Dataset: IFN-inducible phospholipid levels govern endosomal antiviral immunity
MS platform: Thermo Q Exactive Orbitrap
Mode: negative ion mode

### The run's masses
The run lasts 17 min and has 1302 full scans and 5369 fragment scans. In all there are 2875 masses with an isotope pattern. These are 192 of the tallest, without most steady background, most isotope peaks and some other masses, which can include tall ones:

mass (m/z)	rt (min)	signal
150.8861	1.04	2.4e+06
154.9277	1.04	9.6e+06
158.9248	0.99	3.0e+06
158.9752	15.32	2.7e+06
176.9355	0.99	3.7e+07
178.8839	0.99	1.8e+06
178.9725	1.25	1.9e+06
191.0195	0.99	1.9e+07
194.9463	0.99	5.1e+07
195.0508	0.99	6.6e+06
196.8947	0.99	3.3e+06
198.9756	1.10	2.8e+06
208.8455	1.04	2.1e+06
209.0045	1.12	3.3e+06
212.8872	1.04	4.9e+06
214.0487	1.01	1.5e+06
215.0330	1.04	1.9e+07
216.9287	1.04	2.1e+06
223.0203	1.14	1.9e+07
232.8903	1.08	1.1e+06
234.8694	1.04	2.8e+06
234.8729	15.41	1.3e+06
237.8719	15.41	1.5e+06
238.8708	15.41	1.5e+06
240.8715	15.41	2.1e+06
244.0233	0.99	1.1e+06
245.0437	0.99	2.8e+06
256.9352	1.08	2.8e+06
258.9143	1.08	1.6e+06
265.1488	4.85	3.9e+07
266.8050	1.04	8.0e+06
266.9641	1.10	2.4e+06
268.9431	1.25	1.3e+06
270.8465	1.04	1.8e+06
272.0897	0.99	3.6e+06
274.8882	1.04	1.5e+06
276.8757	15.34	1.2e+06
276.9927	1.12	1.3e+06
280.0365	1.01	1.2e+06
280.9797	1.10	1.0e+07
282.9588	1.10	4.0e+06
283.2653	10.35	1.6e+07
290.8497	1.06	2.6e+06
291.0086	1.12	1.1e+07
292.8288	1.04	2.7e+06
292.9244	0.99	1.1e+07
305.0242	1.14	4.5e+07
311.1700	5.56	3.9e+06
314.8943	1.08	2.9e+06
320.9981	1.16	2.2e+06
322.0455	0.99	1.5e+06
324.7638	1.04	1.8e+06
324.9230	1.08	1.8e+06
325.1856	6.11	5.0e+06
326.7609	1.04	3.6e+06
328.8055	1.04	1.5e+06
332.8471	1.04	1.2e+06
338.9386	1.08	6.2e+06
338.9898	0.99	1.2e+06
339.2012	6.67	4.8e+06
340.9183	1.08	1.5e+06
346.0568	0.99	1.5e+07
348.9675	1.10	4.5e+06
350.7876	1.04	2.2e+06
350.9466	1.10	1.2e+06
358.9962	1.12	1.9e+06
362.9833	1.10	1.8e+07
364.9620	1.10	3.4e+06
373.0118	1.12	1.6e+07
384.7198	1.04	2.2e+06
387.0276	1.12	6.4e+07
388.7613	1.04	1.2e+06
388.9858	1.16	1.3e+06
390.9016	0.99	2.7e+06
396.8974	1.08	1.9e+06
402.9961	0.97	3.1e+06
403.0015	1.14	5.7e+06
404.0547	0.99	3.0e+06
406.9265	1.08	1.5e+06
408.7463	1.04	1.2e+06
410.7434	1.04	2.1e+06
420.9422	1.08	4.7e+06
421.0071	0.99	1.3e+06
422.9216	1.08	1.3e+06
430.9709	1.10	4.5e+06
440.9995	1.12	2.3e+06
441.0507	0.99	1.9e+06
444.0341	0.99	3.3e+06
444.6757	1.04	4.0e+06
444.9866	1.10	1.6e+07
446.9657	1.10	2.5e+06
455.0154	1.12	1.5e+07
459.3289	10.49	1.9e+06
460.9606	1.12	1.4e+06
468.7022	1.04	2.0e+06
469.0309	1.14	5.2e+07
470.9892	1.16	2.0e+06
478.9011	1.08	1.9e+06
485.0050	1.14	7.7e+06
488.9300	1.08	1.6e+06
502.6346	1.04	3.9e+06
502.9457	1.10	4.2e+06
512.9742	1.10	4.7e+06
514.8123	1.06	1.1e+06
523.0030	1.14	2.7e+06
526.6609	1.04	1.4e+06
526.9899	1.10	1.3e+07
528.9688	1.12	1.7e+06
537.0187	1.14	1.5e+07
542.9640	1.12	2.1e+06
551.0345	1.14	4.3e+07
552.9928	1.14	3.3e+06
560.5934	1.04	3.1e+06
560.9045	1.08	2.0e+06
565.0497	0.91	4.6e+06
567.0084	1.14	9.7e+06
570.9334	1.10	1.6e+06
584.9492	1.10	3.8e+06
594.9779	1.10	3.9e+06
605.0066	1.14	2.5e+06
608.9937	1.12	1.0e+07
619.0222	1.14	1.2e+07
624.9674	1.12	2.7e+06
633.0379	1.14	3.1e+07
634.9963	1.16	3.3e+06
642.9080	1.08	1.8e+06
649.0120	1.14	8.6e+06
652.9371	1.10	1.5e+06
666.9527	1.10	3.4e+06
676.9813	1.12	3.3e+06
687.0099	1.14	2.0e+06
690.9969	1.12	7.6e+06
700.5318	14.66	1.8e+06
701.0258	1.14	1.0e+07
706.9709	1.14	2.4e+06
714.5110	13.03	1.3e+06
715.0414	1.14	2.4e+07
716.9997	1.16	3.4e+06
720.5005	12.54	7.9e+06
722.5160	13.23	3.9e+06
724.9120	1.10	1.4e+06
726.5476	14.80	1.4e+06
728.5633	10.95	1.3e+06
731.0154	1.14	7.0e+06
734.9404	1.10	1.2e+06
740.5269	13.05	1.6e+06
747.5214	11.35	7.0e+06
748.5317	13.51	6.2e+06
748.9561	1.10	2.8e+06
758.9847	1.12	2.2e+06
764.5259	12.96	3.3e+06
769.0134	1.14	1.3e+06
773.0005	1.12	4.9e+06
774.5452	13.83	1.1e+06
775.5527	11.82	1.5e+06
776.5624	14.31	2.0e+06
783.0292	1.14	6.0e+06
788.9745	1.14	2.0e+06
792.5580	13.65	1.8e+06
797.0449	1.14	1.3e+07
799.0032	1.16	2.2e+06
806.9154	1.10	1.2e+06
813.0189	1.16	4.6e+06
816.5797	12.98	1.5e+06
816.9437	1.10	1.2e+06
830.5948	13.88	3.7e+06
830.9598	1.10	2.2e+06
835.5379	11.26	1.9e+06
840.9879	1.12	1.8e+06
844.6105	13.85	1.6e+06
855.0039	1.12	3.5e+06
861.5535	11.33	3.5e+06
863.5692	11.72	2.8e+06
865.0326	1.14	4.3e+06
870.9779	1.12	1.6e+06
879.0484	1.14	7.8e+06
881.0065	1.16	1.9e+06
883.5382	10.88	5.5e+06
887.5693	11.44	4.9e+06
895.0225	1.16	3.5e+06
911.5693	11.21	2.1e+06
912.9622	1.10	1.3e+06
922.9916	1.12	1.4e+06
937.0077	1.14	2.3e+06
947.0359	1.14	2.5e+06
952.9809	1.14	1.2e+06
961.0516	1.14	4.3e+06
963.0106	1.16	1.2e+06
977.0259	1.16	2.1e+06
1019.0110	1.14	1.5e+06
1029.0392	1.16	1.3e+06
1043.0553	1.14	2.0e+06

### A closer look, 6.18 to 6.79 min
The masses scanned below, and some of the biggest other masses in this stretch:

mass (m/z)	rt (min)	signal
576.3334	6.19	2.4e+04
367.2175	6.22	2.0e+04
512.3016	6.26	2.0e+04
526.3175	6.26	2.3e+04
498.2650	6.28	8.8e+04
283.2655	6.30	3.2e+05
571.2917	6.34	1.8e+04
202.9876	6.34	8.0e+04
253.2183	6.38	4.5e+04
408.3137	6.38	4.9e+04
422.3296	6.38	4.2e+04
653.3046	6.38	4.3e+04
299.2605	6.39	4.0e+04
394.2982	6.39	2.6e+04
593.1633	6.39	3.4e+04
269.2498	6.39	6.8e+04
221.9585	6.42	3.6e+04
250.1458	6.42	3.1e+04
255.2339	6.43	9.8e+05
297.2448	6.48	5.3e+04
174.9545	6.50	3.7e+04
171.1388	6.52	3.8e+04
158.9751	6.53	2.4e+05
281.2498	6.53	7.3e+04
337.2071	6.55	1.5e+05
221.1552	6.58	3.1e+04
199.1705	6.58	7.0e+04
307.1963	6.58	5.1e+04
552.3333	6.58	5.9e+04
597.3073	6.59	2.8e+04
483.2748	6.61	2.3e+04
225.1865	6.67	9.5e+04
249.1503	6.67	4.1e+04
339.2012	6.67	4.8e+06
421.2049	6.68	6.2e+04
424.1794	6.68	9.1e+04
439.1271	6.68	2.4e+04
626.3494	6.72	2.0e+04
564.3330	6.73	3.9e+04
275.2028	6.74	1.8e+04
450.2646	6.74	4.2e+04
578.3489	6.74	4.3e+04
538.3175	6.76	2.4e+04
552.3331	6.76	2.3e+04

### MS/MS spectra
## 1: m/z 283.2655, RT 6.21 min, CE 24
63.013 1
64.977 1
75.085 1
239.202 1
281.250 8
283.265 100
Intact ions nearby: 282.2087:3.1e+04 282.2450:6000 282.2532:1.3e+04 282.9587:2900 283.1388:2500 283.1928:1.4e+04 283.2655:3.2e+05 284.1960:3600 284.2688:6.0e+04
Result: Likely formula C18H36O2 ([M-H]-, ion C18H35O2-).

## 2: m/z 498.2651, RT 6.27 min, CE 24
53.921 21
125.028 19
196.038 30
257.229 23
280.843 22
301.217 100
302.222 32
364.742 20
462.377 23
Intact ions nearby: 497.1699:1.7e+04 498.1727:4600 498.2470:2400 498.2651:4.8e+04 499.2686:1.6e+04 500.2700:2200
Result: LPE 20:5, C25H42NO7P, [M-H]-; lysophosphatidylethanolamine by its class-specific fragments.
Fragment ions:
  m/z 196.038 C5H11NO5P-
  m/z 257.229 C19H29-

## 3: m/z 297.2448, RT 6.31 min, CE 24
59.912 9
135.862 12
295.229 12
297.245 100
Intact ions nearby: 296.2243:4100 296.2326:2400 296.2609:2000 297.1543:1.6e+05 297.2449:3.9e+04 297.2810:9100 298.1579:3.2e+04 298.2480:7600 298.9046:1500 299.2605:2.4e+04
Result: Composition C18H33O3-; not identified further. The spectrum may be mixed.

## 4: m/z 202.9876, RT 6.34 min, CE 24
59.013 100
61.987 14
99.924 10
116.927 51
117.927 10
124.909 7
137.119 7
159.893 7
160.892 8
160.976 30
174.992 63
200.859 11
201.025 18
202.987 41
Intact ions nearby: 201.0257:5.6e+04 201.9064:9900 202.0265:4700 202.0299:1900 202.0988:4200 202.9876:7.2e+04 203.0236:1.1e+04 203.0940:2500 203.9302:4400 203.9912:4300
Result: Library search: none. No formula scored well. Losses from the precursor: CO to 174.992, C2H2O to 160.976.

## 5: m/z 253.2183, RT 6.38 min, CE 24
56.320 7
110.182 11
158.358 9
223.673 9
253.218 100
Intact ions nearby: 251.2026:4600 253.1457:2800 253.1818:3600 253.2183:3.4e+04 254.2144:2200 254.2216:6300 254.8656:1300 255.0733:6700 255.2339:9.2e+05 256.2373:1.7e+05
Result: Best ion formula, uncertain: C16H29O2-. This scan alone may not settle the call.

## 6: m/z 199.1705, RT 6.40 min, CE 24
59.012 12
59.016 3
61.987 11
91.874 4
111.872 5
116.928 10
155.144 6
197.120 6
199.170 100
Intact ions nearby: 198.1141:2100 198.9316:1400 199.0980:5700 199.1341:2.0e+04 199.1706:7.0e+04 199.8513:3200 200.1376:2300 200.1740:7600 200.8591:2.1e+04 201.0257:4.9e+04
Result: Best ion formula, uncertain: C12H23O2-. This scan alone may not settle the call.

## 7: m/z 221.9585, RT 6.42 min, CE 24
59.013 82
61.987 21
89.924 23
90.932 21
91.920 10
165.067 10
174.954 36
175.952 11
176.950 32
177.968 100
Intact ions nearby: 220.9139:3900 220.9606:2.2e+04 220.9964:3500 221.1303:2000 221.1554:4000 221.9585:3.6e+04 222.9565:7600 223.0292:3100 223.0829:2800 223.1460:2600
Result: Reads as inorganic or metal-containing ion. Estimated probability 0.80.

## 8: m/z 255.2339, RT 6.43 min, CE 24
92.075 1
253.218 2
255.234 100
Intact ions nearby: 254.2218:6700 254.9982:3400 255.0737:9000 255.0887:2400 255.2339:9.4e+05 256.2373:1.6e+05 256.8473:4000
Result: Likely formula C16H32O2 ([M-H]-, ion C16H31O2-).

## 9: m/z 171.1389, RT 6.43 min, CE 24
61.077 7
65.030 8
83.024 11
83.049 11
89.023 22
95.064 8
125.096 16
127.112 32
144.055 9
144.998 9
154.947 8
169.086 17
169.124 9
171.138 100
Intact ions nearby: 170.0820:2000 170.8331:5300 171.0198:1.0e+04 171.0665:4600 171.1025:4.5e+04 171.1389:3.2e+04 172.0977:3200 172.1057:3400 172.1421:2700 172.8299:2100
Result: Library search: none. No formula scored well. Losses from the precursor: C2H6O to 125.096. The spectrum may be mixed.

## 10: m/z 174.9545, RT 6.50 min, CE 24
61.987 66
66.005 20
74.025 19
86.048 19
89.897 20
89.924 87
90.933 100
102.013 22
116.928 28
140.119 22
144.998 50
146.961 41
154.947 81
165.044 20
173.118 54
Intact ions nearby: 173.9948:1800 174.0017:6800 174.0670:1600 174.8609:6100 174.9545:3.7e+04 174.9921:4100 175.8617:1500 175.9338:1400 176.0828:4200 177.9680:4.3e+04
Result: Reads as inorganic or metal-containing ion. Estimated probability 0.80.

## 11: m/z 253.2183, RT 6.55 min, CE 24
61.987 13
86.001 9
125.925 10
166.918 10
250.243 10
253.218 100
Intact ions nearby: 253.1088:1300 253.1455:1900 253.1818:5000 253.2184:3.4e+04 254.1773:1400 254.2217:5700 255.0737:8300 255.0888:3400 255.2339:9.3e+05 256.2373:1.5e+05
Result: Best ion formula, uncertain: C16H29O2-.

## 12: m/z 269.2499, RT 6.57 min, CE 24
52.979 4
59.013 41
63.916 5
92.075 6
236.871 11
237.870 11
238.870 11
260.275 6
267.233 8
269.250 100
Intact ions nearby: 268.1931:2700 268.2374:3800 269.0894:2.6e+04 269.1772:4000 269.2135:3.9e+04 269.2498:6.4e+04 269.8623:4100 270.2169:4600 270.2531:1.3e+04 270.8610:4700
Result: Likely formula C17H34O2 ([M-H]-, ion C17H33O2-). The spectrum may be mixed.

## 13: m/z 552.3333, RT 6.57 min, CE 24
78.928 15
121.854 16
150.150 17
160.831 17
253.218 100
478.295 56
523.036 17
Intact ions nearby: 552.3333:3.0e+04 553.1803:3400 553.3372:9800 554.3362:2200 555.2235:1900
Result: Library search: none. Formula candidates: C26H51NO9P-, score 0.69. Under C26H51NO9P-: assigned product ions: 478.295 C23H45NO7P-, 253.218 C16H29O2-.

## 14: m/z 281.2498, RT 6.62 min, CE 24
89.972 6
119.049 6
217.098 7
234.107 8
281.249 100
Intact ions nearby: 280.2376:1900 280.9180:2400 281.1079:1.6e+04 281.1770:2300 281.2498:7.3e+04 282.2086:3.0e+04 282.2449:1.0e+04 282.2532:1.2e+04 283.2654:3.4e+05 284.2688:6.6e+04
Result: Best ion formula, uncertain: C18H33O2-.

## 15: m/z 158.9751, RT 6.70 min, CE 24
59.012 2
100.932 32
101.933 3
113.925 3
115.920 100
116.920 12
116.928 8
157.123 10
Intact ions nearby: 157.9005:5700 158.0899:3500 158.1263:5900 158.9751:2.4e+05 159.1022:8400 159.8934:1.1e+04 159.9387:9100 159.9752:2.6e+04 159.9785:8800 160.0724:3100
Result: Reads as inorganic or metal-containing ion. Estimated probability 0.80.

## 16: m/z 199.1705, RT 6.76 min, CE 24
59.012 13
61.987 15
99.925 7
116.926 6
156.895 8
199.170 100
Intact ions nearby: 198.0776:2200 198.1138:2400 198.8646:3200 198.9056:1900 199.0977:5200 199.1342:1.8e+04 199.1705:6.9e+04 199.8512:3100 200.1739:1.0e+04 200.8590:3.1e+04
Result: Best ion formula, uncertain: C12H23O2-. This scan alone may not settle the call.

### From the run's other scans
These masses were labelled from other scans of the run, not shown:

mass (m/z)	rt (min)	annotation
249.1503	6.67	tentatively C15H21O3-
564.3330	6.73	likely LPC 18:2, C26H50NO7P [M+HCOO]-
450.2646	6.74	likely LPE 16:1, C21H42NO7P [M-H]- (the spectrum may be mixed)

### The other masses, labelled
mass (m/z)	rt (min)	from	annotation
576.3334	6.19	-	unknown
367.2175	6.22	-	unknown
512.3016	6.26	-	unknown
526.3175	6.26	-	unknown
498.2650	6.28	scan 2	LPE 20:5, C25H42NO7P [M-H]-
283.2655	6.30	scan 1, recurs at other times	probably C18H36O2 [M-H]- (perhaps background, or a peak's tail)
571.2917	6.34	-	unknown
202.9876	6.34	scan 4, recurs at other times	unknown (perhaps background, or a peak's tail)
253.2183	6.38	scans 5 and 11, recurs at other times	tentatively C16H29O2- (perhaps background, or a peak's tail)
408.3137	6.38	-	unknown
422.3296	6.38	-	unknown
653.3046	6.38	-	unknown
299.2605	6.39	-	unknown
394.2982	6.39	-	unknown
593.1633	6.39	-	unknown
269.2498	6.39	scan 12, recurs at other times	probably C17H34O2 [M-H]- (the spectrum may be mixed) (perhaps background, or a peak's tail)
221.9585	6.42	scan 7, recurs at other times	probably an inorganic or metal-containing ion (perhaps background, or a peak's tail)
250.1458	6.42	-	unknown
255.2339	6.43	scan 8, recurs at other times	probably C16H32O2 [M-H]- (perhaps background, or a peak's tail)
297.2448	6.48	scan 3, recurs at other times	probably C18H33O3- (the spectrum may be mixed) (perhaps background, or a peak's tail)
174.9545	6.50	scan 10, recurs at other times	probably an inorganic or metal-containing ion (perhaps background, or a peak's tail)
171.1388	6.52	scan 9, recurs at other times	unknown (perhaps background, or a peak's tail)
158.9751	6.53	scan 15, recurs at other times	probably an inorganic or metal-containing ion (perhaps background, or a peak's tail)
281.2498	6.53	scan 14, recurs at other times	tentatively C18H33O2- (perhaps background, or a peak's tail)
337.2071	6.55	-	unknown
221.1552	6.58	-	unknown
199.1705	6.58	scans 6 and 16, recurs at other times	tentatively C12H23O2- (perhaps background, or a peak's tail)
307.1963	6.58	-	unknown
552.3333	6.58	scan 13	unknown
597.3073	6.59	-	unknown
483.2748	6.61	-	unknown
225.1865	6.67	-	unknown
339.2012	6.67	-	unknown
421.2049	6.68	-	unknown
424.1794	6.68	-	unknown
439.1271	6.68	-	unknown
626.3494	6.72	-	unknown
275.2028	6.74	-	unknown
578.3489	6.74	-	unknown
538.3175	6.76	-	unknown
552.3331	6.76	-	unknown